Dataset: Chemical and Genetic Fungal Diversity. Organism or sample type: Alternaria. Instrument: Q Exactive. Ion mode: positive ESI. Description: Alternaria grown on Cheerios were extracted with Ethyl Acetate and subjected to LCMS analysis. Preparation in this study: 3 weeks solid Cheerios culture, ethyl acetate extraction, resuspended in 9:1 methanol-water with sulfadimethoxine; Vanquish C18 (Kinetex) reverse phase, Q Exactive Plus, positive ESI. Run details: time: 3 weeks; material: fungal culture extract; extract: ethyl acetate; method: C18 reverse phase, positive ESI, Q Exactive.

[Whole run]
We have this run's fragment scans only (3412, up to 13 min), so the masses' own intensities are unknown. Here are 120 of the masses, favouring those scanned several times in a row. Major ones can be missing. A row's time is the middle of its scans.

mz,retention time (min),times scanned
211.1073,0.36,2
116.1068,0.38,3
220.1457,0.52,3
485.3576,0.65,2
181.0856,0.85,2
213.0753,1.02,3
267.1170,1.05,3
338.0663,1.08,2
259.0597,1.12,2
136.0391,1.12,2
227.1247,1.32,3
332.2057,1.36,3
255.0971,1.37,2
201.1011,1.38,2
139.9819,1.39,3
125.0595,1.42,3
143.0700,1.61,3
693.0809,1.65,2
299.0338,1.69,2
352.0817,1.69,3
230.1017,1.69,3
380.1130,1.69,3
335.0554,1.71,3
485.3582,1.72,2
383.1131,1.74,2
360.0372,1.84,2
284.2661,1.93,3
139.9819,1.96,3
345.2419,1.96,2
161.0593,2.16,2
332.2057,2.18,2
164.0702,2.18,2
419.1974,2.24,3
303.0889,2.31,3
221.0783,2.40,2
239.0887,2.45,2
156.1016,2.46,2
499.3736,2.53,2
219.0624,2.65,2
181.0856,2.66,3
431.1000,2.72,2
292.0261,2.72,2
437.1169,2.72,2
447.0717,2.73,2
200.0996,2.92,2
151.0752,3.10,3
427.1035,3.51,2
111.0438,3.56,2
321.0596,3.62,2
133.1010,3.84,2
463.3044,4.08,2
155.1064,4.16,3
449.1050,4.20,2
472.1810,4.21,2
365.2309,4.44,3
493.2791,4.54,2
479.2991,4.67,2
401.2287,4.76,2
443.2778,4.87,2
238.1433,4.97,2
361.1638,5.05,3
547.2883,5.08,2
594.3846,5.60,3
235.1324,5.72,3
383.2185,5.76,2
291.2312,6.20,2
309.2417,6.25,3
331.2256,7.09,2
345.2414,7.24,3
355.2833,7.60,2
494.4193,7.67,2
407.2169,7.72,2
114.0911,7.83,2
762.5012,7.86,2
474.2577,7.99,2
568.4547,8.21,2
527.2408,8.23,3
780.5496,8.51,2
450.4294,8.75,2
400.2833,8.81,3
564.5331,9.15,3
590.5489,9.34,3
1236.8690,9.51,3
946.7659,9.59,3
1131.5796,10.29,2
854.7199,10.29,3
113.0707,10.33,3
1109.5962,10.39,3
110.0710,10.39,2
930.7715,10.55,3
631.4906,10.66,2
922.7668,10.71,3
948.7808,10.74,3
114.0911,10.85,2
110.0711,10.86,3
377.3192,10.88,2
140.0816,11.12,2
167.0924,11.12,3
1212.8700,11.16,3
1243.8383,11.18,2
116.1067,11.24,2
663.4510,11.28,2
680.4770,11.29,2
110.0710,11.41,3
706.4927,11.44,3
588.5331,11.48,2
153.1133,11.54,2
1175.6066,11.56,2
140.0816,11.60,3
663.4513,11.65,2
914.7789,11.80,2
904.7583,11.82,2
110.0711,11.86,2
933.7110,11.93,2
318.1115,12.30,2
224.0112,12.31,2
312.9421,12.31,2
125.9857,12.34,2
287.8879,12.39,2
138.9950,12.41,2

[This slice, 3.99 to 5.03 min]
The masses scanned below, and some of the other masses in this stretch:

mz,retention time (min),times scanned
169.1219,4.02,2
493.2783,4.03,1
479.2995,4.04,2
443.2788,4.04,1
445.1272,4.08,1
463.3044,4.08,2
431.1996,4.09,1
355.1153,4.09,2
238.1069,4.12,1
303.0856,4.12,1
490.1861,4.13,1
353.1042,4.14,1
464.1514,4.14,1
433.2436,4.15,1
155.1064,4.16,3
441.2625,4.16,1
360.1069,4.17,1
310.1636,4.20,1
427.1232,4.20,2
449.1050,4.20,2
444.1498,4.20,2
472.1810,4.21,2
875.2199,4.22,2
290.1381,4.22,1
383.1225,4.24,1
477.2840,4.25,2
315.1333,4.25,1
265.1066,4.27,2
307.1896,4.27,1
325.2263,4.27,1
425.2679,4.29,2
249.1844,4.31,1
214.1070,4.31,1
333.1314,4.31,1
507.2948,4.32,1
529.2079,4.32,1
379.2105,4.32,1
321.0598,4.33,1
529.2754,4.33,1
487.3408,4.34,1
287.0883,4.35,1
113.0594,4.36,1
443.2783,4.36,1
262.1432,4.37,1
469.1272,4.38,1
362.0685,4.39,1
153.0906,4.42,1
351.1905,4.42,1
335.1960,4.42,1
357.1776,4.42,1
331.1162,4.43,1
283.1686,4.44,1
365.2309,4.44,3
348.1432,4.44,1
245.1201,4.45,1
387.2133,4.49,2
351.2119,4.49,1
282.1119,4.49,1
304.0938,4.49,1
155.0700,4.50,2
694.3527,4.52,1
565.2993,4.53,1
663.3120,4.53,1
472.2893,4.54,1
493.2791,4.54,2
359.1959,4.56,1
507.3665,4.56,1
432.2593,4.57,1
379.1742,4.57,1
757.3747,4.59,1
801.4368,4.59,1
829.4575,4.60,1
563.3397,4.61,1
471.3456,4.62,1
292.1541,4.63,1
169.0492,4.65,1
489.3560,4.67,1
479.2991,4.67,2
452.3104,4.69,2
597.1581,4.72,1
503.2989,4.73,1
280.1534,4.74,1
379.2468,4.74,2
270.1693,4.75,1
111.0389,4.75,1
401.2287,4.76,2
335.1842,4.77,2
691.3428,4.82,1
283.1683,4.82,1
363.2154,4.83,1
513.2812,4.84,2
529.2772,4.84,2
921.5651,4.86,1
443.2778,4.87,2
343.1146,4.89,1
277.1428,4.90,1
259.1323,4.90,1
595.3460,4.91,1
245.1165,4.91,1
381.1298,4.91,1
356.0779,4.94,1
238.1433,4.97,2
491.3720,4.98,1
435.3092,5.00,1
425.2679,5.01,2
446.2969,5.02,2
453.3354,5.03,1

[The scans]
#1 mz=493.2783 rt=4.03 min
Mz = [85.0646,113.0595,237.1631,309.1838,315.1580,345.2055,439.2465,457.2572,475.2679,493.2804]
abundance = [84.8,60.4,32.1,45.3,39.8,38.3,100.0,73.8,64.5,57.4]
Composition C27H41O8+; not identified further. Likely class: Steroids and steroid derivatives.
Assigned peaks: m/z 85.0646 C5H9O+; m/z 113.0595 C6H9O2+; m/z 237.1631 C18H21+; m/z 315.1580 C19H23O4+; m/z 345.2055 C21H29O4+; m/z 439.2465 C27H35O5+ loss of 3 H2O; m/z 457.2572 C27H37O6+ loss of 2 H2O; m/z 475.2679 C27H39O7+ loss of H2O; m/z 493.2804 C27H41O8+ (precursor)

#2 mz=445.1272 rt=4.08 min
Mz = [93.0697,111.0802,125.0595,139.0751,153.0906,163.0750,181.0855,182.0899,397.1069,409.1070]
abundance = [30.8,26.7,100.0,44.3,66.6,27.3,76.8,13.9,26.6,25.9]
Precursor loses 2 H2O to 409.1070. Tentative formulas, best first: C26H21O7+, score 0.76. Under C26H21O7+: fragment formulas: 409.1070 C26H17O5+, 397.1069 C25H17O5+, 181.0855 C10H13O3+, 163.0750 C10H11O2+, 139.0751 C8H11O2+, 125.0595 C7H9O2+, 111.0802 C7H11O+, 93.0697 C7H9+.

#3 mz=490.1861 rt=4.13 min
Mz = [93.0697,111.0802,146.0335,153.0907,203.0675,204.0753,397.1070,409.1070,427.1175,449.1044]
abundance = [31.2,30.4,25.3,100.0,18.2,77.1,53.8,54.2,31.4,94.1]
Low-mass fragments fit 153.0907 C9H13O2+, 111.0802 C7H11O+, 93.0697 C7H9+.

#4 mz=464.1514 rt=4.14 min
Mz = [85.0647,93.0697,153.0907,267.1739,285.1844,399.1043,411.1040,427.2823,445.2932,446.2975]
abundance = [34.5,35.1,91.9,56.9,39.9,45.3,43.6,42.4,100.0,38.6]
Low-mass fragments fit 153.0907 C9H13O2+, 93.0697 C7H9+, 85.0647 C5H9O+.

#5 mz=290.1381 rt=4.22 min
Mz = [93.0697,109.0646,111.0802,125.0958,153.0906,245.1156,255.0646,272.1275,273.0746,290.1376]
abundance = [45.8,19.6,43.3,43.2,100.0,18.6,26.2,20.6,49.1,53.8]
Composition C16H20NO4+; not identified further.
Assigned peaks: m/z 93.0697 C7H9+; m/z 109.0646 C7H9O+; m/z 111.0802 C7H11O+; m/z 125.0958 C8H13O+; m/z 153.0906 C9H13O2+; m/z 272.1275 C16H18NO3+ loss of H2O; m/z 290.1376 C16H20NO4+ (precursor)

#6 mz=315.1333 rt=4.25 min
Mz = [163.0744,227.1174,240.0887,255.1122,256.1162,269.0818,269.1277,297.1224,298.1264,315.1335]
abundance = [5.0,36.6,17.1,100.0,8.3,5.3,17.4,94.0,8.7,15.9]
C17H19N2O4+; most likely C17H18N2O4 as [M+H]+. No structure assigned.
Assigned peaks: m/z 163.0744 C10H11O2+; m/z 227.1174 C14H15N2O+ loss of C3H4O3; m/z 240.0887 C14H12N2O2+•; m/z 255.1122 C15H15N2O2+ loss of C2H4O2; m/z 269.1277 C16H17N2O2+ loss of CH2O2; m/z 297.1224 C17H17N2O3+ loss of H2O; m/z 315.1335 C17H19N2O4+ (precursor)

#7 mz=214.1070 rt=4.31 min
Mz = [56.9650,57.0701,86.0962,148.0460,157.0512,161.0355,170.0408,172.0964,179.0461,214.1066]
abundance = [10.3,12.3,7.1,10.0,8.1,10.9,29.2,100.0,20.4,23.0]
C10H16NO4+; most likely C10H15NO4 as [M+H]+. No structure assigned.
Assigned peaks: m/z 57.0701 C4H9+; m/z 86.0962 C5H12N+; m/z 172.0964 C8H14NO3+ loss of C2H2O; m/z 214.1066 C10H16NO4+ (precursor)

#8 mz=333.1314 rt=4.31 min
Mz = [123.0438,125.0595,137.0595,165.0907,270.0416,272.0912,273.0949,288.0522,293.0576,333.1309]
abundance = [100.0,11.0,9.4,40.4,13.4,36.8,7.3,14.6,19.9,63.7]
Ion formula probably C18H21O6+. This scan alone may not settle the call.
Assigned peaks: m/z 123.0438 C7H7O2+; m/z 125.0595 C7H9O2+; m/z 137.0595 C8H9O2+; m/z 165.0907 C10H13O2+; m/z 333.1309 C18H21O6+ (precursor)

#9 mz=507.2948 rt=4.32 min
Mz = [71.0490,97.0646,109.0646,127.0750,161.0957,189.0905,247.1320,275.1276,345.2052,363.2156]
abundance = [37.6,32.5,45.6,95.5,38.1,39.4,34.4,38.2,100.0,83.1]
Ion formula probably C28H43O8+.
Assigned peaks: m/z 71.0490 C4H7O+; m/z 97.0646 C6H9O+; m/z 109.0646 C7H9O+; m/z 127.0750 C7H11O2+; m/z 161.0957 C11H13O+; m/z 189.0905 C12H13O2+; m/z 247.1320 C15H19O3+; m/z 275.1276 C16H19O4+; m/z 345.2052 C21H29O4+; m/z 363.2156 C21H31O5+

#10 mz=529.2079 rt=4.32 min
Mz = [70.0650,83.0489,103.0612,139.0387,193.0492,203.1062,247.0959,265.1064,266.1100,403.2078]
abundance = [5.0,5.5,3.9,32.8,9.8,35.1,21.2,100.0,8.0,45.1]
Composition C29H29N4O6+; not identified further. Likely class: Carboxylic acids and derivatives. This scan alone may not settle the call.
Assigned peaks: m/z 70.0650 C4H8N+; m/z 83.0489 C5H7O+; m/z 139.0387 C7H7O3+; m/z 193.0492 C10H9O4+; m/z 203.1062 C13H15O2+; m/z 247.0959 C14H15O4+; m/z 265.1064 C14H17O5+

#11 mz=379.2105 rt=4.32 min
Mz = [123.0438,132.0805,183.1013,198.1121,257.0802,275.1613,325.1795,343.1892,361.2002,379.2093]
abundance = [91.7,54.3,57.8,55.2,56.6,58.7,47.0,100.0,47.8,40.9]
C21H31O6+; most likely C21H30O6 as [M+H]+. No structure assigned.
Assigned peaks: m/z 123.0438 C7H7O2+; m/z 183.1013 C10H15O3+; m/z 325.1795 C21H25O3+ loss of 3 H2O; m/z 343.1892 C21H27O4+ loss of 2 H2O; m/z 361.2002 C21H29O5+ loss of H2O; m/z 379.2093 C21H31O6+ (precursor)
Ranked candidates for C21H30O6 [M+H]+: 16% Bicycloalternarene E, CC(=CCCC1(C)OC2=C(CC1O)C(=O)C(O)CC2)CCC=C(C)C(=O)O; 14% Bicycloalternarene F, CC(=CCCC1(C)OC2=C(CC1O)C(=O)CCC2O)CCC=C(C)C(=O)O; 9% Bicycloalternarene C, CC(=CCCC(C)(O)C1CC2=C(O1)C(O)CCC2=O)CCC=C(C)C(=O)O; 5% Bicycloalternarene D, CC(=CCCC(C)(O)C1CC2=C(CCC(O)C2=O)O1)CCC=C(C)C(=O)O; 3% Tricycloalterfurene F, CC(=CC1CC2(C)OC3=C(CC2O1)C(=O)C(O)CC3)CCCC(C)C(=O)O; 53% not listed

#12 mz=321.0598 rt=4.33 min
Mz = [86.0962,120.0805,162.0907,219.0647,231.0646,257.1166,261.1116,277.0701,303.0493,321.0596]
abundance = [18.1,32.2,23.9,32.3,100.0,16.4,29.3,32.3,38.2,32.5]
Precursor loses H2O to 303.0493, CO2 to 277.0701. Low-mass fragments fit 120.0805 C8H10N+, 86.0962 C5H12N+. Possible markers: 120.0805 (phenylalanine immonium), 86.0962 (leucine or isoleucine immonium).

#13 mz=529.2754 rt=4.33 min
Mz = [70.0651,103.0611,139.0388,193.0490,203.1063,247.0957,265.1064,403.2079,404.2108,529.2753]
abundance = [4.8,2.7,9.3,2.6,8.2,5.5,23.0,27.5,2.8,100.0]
Low-mass fragments fit 139.0388 C7H7O3+, 70.0651 C4H8N+. Possible markers: 70.0651 (proline immonium).

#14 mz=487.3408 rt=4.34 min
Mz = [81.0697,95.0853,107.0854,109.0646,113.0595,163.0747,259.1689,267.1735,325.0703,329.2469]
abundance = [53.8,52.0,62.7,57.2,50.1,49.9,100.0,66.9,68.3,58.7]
C30H47O5+; most likely C30H46O5 as [M+H]+. No structure assigned. Likely class: Prenol lipids.
Assigned peaks: m/z 81.0697 C6H9+; m/z 95.0853 C7H11+; m/z 107.0854 C8H11+; m/z 109.0646 C7H9O+; m/z 113.0595 C6H9O2+; m/z 163.0747 C10H11O2+; m/z 259.1689 C17H23O2+; m/z 267.1735 C19H23O+; m/z 329.2469 C22H33O2+
Ranked candidates for C30H46O5 [M+H]+: 33% Poricoic acid G, C=C(C)C1CCC2=C(CCC3(C)C(C(CCC=C(C)C)C(=O)O)C(O)CC23C)C1(C)CCC(=O)O; 4% Kadcoccilactone R, CC1=CCC(C(C)C2CCC3(C)C4=C(CCC23C)C(C)(CCC(=O)O)C(C(C)(C)O)CC4)OC1=O; 63% not listed

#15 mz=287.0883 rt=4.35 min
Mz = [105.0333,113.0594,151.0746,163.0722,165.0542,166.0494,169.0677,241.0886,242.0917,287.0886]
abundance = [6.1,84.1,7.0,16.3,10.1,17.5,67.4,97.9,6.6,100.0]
Ion formula probably C14H16NaO5+. This scan alone may not settle the call.

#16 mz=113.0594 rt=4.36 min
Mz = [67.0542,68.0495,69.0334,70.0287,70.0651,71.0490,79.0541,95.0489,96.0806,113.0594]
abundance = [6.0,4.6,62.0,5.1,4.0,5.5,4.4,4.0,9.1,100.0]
[M+H-H2O]+ of C6H10O3; best candidate, uncertain: (Hydroxyethyl)methacrylate, C=C(C)C(=O)OCCO.
Assigned peaks: m/z 67.0542 C5H7+ loss of CH2O2; m/z 69.0334 C4H5O+ loss of C2H4O; m/z 71.0490 C4H7O+ loss of C2H2O; m/z 95.0489 C6H7O+ loss of H2O; m/z 113.0594 C6H9O2+ (precursor)
Ranked candidates for C6H10O3 [M+H-H2O]+: 67% (Hydroxyethyl)methacrylate, C=C(C)C(=O)OCCO; 33% not listed

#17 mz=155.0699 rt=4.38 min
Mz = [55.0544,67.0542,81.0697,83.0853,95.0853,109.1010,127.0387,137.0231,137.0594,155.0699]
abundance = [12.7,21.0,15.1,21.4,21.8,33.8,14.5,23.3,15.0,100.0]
Composition C8H11O3+; not identified further.
Assigned peaks: m/z 55.0544 C4H7+; m/z 67.0542 C5H7+ loss of C3H4O3; m/z 81.0697 C6H9+ loss of C2H2O3; m/z 83.0853 C6H11+ loss of C2O3; m/z 127.0387 C6H7O3+ loss of C2H4; m/z 137.0594 C8H9O2+ loss of H2O; m/z 155.0699 C8H11O3+ (precursor)

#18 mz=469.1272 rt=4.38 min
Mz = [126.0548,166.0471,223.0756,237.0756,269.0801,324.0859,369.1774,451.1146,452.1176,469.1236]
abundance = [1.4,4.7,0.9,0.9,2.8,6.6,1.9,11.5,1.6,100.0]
Low-mass fragments fit 126.0548 C6H8NO2+. Tentative formulas, best first: C20H25N2O9S+, score 0.30.

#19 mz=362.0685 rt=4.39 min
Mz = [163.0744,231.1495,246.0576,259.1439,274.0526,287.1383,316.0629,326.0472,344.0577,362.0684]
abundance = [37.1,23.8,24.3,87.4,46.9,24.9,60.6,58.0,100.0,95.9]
C17H16NO6S+; most likely C17H15NO6S as [M+H]+. No structure assigned. This scan alone may not settle the call.
Assigned peaks: m/z 163.0744 C10H11O2+; m/z 246.0576 C13H12NO2S+; m/z 274.0526 C14H12NO3S+ loss of C3H4O3; m/z 316.0629 C16H14NO4S+ loss of CH2O2; m/z 326.0472 C17H12NO4S+ loss of 2 H2O; m/z 344.0577 C17H14NO5S+ loss of H2O; m/z 362.0684 C17H16NO6S+ (precursor)

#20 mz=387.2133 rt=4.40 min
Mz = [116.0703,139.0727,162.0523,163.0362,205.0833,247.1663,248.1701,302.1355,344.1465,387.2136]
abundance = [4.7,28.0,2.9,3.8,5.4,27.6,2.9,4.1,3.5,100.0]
C21H32NaO5+; most likely C21H32O5 as [M+Na]+. No structure assigned.
Assigned peaks: m/z 139.0727 C6H12NaO2+; m/z 163.0362 C7H8NaO3+; m/z 205.0833 C10H14NaO3+; m/z 247.1663 C14H24NaO2+; m/z 387.2136 C21H32NaO5+ (precursor)

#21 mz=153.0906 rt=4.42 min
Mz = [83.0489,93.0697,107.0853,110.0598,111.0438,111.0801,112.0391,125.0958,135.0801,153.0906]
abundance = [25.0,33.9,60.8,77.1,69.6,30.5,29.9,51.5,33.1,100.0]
Composition C9H13O2+; not identified further. May be an in-source fragment.
Assigned peaks: m/z 83.0489 C5H7O+ loss of C4H6O; m/z 93.0697 C7H9+ loss of C2H4O2; m/z 107.0853 C8H11+ loss of CH2O2; m/z 111.0438 C6H7O2+ loss of C3H6; m/z 111.0801 C7H11O+ loss of C2H2O; m/z 125.0958 C8H13O+ loss of CO; m/z 135.0801 C9H11O+ loss of H2O; m/z 153.0906 C9H13O2+ (precursor)

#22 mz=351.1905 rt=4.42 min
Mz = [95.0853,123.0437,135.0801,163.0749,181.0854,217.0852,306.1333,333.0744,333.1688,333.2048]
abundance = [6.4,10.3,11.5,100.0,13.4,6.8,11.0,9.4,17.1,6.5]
C18H27N2O5+; most likely C18H26N2O5 as [M+H]+. No structure assigned. This scan alone may not settle the call.
Assigned peaks: m/z 95.0853 C7H11+; m/z 123.0437 C7H7O2+; m/z 135.0801 C9H11O+; m/z 163.0749 C10H11O2+; m/z 181.0854 C10H13O3+; m/z 217.0852 C13H13O3+; m/z 306.1333 C16H20NO5+ loss of C2H7N
Ranked candidates for C18H26N2O5 [M+H]+: 13% COCC(=O)Nc1ccc(C(O)C2COCC(=O)N2CC(C)C)cc1; 6% COCC(=O)Nc1ccc(C2OCC(=O)N(CC(C)C)C2CO)cc1; 3% COc1cccc(CNC(=O)CC2CCC(NC(C)=O)C(CO)O2)c1; 78% not listed

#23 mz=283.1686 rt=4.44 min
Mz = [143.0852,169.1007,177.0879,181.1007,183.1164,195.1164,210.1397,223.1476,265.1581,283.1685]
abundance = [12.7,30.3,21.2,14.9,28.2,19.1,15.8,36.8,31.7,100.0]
Composition C19H23O2+; not identified further.
Assigned peaks: m/z 143.0852 C11H11+; m/z 169.1007 C13H13+; m/z 181.1007 C14H13+; m/z 183.1164 C14H15+; m/z 195.1164 C15H15+ loss of C4H8O2; m/z 210.1397 C16H18+•; m/z 223.1476 C17H19+ loss of C2H4O2; m/z 265.1581 C19H21O+ loss of H2O; m/z 283.1685 C19H23O2+ (precursor)

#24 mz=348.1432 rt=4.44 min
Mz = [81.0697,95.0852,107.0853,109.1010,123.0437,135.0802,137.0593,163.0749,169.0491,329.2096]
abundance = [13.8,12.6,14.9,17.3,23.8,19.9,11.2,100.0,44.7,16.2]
C18H22NO6+; most likely C18H18O6 as [M+NH4]+. No structure assigned.
Assigned peaks: m/z 81.0697 C6H9+; m/z 95.0852 C7H11+; m/z 107.0853 C8H11+; m/z 109.1010 C8H13+; m/z 123.0437 C7H7O2+; m/z 135.0802 C9H11O+; m/z 137.0593 C8H9O2+; m/z 163.0749 C10H11O2+; m/z 169.0491 C8H9O4+

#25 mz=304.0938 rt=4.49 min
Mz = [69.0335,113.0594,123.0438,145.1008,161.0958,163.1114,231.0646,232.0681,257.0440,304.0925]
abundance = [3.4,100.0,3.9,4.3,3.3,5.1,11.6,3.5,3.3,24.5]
C17H15NNaO3+; most likely C17H15NO3 as [M+Na]+. No structure assigned. This ion alone may not settle the call.
Assigned peaks: m/z 113.0594 C6H9O2+; m/z 145.1008 C11H13+; m/z 231.0646 C14H10NNaO+•; m/z 304.0925 C17H15NNaO3+ (precursor)

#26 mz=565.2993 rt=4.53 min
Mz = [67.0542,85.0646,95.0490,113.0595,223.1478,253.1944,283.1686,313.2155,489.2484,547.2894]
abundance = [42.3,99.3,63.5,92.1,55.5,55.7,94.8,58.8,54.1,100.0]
Composition C30H45O10+; not identified further.
Assigned peaks: m/z 67.0542 C5H7+; m/z 85.0646 C5H9O+; m/z 95.0490 C6H7O+; m/z 113.0595 C6H9O2+; m/z 223.1478 C17H19+; m/z 253.1944 C19H25+; m/z 283.1686 C19H23O2+; m/z 313.2155 C21H29O2+; m/z 489.2484 C27H37O8+ loss of C3H8O2; m/z 547.2894 C30H43O9+ loss of H2O

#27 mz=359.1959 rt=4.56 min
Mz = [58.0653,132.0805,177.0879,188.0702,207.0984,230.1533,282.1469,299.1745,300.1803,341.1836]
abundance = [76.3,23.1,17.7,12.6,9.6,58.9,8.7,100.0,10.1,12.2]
C20H27N2O4+; most likely C20H26N2O4 as [M+H]+. No structure assigned.
Assigned peaks: m/z 58.0653 C3H8N+; m/z 132.0805 C9H10N+; m/z 188.0702 C11H10NO2+; m/z 230.1533 C15H20NO+; m/z 299.1745 C18H23N2O2+ loss of C2H4O2

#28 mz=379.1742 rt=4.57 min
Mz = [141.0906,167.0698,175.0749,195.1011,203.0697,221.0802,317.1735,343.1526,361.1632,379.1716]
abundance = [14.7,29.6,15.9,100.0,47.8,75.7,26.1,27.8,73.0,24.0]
C20H27O7+; most likely C20H26O7 as [M+H]+. No structure assigned.
Assigned peaks: m/z 141.0906 C8H13O2+; m/z 167.0698 C9H11O3+; m/z 175.0749 C11H11O2+; m/z 195.1011 C11H15O3+; m/z 203.0697 C12H11O3+; m/z 221.0802 C12H13O4+; m/z 317.1735 C19H25O4+ loss of CH2O3; m/z 343.1526 C20H23O5+ loss of 2 H2O; m/z 361.1632 C20H25O6+ loss of H2O; m/z 379.1716 C20H27O7+ (precursor)

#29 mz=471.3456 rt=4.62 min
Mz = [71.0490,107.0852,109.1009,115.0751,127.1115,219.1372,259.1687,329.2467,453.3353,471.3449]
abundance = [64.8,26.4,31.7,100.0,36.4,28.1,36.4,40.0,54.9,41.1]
Composition C30H47O4+; not identified further.
Assigned peaks: m/z 71.0490 C4H7O+; m/z 107.0852 C8H11+; m/z 109.1009 C8H13+; m/z 115.0751 C6H11O2+; m/z 127.1115 C8H15O+; m/z 219.1372 C14H19O2+; m/z 259.1687 C17H23O2+; m/z 329.2467 C22H33O2+; m/z 453.3353 C30H45O3+ loss of H2O; m/z 471.3449 C30H47O4+ (precursor)

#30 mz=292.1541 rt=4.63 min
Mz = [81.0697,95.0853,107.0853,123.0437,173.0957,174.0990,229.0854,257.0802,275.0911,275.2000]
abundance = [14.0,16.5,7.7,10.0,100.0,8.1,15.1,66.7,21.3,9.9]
Ion formula probably C16H22NO4+. This scan alone may not settle the call.
Assigned peaks: m/z 81.0697 C6H9+; m/z 95.0853 C7H11+; m/z 107.0853 C8H11+; m/z 123.0437 C7H7O2+; m/z 173.0957 C12H13O+; m/z 229.0854 C14H13O3+

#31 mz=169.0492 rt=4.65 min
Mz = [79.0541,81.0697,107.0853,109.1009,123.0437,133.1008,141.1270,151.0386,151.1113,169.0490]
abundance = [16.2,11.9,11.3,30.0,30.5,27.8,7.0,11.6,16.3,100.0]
C8H9O4+; most likely C8H8O4 as [M+H]+. No structure assigned.
Assigned peaks: m/z 79.0541 C6H7+ loss of C2H2O4; m/z 81.0697 C6H9+ loss of C2O4; m/z 123.0437 C7H7O2+ loss of CH2O2; m/z 151.0386 C8H7O3+ loss of H2O; m/z 169.0490 C8H9O4+ (precursor)
Ranked candidates for C8H8O4 [M+H]+: 13% Norcantharidin, O=C1OC(=O)C2C3CCC(O3)C12; 87% not listed

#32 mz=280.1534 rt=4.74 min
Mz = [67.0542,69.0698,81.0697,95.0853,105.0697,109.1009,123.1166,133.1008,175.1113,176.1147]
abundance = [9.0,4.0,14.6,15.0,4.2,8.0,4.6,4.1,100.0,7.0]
Composition C15H22NO4+; not identified further.
Assigned peaks: m/z 67.0542 C5H7+; m/z 69.0698 C5H9+; m/z 81.0697 C6H9+; m/z 95.0853 C7H11+; m/z 105.0697 C8H9+; m/z 109.1009 C8H13+; m/z 123.1166 C9H15+; m/z 133.1008 C10H13+; m/z 175.1113 C12H15O+

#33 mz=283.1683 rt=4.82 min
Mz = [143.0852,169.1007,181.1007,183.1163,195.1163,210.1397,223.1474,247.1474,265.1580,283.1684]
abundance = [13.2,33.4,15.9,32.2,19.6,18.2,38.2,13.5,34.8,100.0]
Composition C19H23O2+; not identified further.
Assigned peaks: m/z 143.0852 C11H11+; m/z 169.1007 C13H13+; m/z 181.1007 C14H13+; m/z 183.1163 C14H15+; m/z 195.1163 C15H15+ loss of C4H8O2; m/z 210.1397 C16H18+•; m/z 223.1474 C17H19+ loss of C2H4O2; m/z 247.1474 C19H19+ loss of 2 H2O; m/z 265.1580 C19H21O+ loss of H2O; m/z 283.1684 C19H23O2+ (precursor)

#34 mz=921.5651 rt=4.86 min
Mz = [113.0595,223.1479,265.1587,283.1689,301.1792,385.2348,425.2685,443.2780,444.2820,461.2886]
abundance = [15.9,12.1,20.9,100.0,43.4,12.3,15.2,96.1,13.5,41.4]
Composition C54H81O12+; not identified further.
Assigned peaks: m/z 113.0595 C6H9O2+; m/z 223.1479 C17H19+; m/z 265.1587 C19H21O+; m/z 283.1689 C19H23O2+; m/z 301.1792 C19H25O3+; m/z 425.2685 C27H37O4+; m/z 443.2780 C27H39O5+; m/z 461.2886 C27H41O6+

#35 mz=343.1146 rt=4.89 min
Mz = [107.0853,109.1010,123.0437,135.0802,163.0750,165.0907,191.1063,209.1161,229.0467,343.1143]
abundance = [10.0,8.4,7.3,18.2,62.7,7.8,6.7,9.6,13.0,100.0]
Ion formula probably C17H20NaO6+.
Assigned peaks: m/z 107.0853 C8H11+; m/z 109.1010 C8H13+; m/z 123.0437 C7H7O2+; m/z 135.0802 C9H11O+; m/z 163.0750 C10H11O2+; m/z 165.0907 C10H13O2+; m/z 191.1063 C12H15O2+; m/z 209.1161 C12H17O3+; m/z 229.0467 C11H10NaO4+; m/z 343.1143 C17H20NaO6+ (precursor)

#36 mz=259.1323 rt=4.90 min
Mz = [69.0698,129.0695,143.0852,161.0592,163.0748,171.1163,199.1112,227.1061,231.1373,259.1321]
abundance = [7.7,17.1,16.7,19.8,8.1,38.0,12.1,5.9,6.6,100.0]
Level 3: related to the [M+H-2H2O]+ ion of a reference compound, COC(=O)C1=CC(O)C23OOC1CC2(C)CCC3C(C)C, with -H2 (-2.0157 Da). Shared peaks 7, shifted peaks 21. Ion formula C16H19O3+. The scaffold is a hypothesis.
Assigned peaks: m/z 129.0695 C10H9+; m/z 143.0852 C11H11+; m/z 161.0592 C10H9O2+ loss of C6H10O; m/z 163.0748 C10H11O2+ loss of C6H8O; m/z 171.1163 C13H15+ loss of C3H4O3; m/z 199.1112 C14H15O+ loss of C2H4O2; m/z 227.1061 C15H15O2+ loss of CH4O; m/z 231.1373 C15H19O2+ loss of CO; m/z 259.1321 C16H19O3+ (precursor)

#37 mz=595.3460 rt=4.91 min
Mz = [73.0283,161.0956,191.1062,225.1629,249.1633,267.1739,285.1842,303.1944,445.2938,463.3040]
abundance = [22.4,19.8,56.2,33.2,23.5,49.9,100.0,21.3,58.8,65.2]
C32H51O10+; most likely C32H50O10 as [M+H]+. No structure assigned. Likely class: Steroids and steroid derivatives.
Assigned peaks: m/z 73.0283 C3H5O2+; m/z 161.0956 C11H13O+; m/z 191.1062 C12H15O2+; m/z 225.1629 C17H21+; m/z 249.1633 C19H21+; m/z 267.1739 C19H23O+; m/z 285.1842 C19H25O2+; m/z 303.1944 C19H27O3+; m/z 445.2938 C27H41O5+; m/z 463.3040 C27H43O6+

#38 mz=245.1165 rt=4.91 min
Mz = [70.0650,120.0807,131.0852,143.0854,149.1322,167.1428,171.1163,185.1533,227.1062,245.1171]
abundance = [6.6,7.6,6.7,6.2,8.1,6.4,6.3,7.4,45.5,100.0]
Level 4: C15H17O3+.
Assigned peaks: m/z 131.0852 C10H11+; m/z 143.0854 C11H11+; m/z 171.1163 C13H15+ loss of C2H2O3; m/z 227.1062 C15H15O2+ loss of H2O; m/z 245.1171 C15H17O3+ (precursor)

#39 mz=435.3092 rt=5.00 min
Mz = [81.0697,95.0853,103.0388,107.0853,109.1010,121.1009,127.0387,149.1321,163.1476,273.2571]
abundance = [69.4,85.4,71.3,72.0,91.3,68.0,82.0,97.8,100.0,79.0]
Composition C26H43O5+; not identified further. Likely class: Prenol lipids.
Assigned peaks: m/z 81.0697 C6H9+; m/z 95.0853 C7H11+; m/z 103.0388 C4H7O3+; m/z 107.0853 C8H11+; m/z 109.1010 C8H13+; m/z 127.0387 C6H7O3+; m/z 149.1321 C11H17+; m/z 163.1476 C12H19+; m/z 273.2571 C20H33+

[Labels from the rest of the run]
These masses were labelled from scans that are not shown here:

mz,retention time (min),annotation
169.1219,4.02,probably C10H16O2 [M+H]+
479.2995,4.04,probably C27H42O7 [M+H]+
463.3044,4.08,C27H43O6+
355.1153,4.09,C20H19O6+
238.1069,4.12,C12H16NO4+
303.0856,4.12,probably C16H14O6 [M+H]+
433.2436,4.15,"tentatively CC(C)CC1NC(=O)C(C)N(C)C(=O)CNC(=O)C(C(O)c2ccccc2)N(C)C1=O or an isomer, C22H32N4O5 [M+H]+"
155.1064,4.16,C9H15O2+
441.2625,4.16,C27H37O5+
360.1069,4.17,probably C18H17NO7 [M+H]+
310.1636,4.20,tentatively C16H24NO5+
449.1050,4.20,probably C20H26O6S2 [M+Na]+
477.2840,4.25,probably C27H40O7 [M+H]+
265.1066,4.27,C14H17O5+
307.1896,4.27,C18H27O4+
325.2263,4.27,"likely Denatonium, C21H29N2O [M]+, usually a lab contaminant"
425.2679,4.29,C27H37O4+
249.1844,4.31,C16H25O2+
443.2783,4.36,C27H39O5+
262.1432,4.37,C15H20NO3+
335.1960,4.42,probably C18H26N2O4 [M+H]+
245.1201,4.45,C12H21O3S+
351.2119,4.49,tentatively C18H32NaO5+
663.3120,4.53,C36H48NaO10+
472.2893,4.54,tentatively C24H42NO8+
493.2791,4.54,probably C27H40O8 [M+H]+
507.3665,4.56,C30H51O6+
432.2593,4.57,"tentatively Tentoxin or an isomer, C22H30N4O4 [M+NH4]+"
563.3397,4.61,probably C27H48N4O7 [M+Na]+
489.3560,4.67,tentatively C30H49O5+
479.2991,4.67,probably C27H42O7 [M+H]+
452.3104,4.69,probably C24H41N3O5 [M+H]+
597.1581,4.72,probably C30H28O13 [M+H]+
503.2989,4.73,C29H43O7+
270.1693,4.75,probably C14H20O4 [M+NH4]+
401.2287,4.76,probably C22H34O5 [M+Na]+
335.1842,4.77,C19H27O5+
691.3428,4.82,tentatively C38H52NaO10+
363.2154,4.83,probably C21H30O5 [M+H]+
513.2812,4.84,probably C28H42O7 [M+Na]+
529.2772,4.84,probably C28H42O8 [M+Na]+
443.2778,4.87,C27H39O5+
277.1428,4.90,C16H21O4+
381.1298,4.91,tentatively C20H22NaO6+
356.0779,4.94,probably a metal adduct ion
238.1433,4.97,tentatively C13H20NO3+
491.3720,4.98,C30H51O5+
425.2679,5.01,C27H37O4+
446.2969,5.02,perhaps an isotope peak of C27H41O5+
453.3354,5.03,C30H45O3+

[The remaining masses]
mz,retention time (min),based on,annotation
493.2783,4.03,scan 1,C27H41O8+
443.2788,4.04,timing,probably [M+H-2H2O]+ of the molecule that gives 479.2995 (C27H42O7)
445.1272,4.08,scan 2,unlabelled
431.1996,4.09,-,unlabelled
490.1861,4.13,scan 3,unlabelled
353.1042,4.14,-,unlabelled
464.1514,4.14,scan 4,unlabelled
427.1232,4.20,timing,probably [M+H]+ of the molecule that gives 449.1050 (C20H26O6S2)
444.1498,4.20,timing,probably [M+NH4]+ of the molecule that gives 449.1050 (C20H26O6S2)
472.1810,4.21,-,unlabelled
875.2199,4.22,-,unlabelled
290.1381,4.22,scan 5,C16H20NO4+
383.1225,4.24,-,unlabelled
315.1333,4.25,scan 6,probably C17H18N2O4 [M+H]+
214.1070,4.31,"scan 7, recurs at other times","probably C10H15NO4 [M+H]+ (perhaps background, or a peak's tail)"
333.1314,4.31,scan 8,tentatively C18H21O6+
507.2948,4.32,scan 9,tentatively C28H43O8+
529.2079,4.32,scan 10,probably C29H29N4O6+
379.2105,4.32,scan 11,probably C21H30O6 [M+H]+
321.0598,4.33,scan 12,unlabelled
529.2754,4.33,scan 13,unlabelled
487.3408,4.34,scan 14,probably C30H46O5 [M+H]+
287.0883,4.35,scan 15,tentatively C14H16NaO5+
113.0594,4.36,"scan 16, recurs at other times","tentatively (Hydroxyethyl)methacrylate, C6H10O3 [M+H-H2O]+, usually a lab contaminant (perhaps background, or a peak's tail)"
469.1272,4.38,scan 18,unlabelled
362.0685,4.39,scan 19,probably C17H15NO6S [M+H]+
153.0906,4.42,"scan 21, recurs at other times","C9H13O2+ (perhaps background, or a peak's tail)"
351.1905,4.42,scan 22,probably C18H26N2O5 [M+H]+
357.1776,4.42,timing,probably [M+Na]+ of the molecule that gives 335.1960 (C18H26N2O4)
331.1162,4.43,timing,probably [M+H]+ of the molecule that gives 348.1432 (C18H18O6)
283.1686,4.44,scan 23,C19H23O2+
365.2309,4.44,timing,probably [M+H]+ of the molecule that gives 387.2133 (C21H32O5)
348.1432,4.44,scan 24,probably C18H18O6 [M+NH4]+
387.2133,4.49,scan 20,probably C21H32O5 [M+Na]+
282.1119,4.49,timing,probably [M+H]+ of the molecule that gives 304.0938 (C17H15NO3)
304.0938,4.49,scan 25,probably C17H15NO3 [M+Na]+
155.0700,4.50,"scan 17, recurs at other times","C8H11O3+ (perhaps background, or a peak's tail)"
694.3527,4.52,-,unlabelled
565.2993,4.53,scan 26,C30H45O10+
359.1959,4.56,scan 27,probably C20H26N2O4 [M+H]+
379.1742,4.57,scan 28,probably C20H26O7 [M+H]+
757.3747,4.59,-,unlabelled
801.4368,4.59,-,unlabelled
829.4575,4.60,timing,probably [2M+H]+ of the molecule that gives 432.2593 (tentatively Tentoxin or an isomer)
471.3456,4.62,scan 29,C30H47O4+
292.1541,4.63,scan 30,tentatively C16H22NO4+
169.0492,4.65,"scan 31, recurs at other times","probably C8H8O4 [M+H]+ (perhaps background, or a peak's tail)"
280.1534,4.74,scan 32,C15H22NO4+
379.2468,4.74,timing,probably [M+H]+ of the molecule that gives 401.2287 (C22H34O5)
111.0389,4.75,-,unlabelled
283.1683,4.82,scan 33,C19H23O2+
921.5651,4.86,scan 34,C54H81O12+
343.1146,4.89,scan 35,tentatively C17H20NaO6+
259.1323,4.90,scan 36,C16H19O3+
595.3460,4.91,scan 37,probably C32H50O10 [M+H]+
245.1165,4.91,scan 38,C15H17O3+
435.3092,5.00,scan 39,C26H43O5+

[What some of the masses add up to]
- At 4.04 min, 2 masses probably come from one molecule, C27H42O7: 479.2995 [M+H]+ and 443.2788 [M+H-2H2O]+.
- At 4.20 min, 3 masses probably come from one molecule, C20H26O6S2: 449.1050 [M+Na]+, 427.1232 [M+H]+ and 444.1498 [M+NH4]+.
- At 4.42 min, 2 masses probably come from one molecule, C18H26N2O4: 335.1960 [M+H]+ and 357.1776 [M+Na]+.
- At 4.44 min, 2 masses probably come from one molecule, C18H18O6: 348.1432 [M+NH4]+ and 331.1162 [M+H]+.
- At 4.49 min, 2 masses probably come from one molecule, C21H32O5: 387.2133 [M+Na]+ and 365.2309 [M+H]+.
- At 4.49 min, 2 masses probably come from one molecule, C17H15NO3: 304.0938 [M+Na]+ and 282.1119 [M+H]+.
- At 4.57 min, 2 masses probably come from one molecule, tentatively Tentoxin or an isomer (C22H30N4O4): 432.2593 [M+NH4]+ and 829.4575 [2M+H]+.
- At 4.76 min, 2 masses probably come from one molecule, C22H34O5: 401.2287 [M+Na]+ and 379.2468 [M+H]+.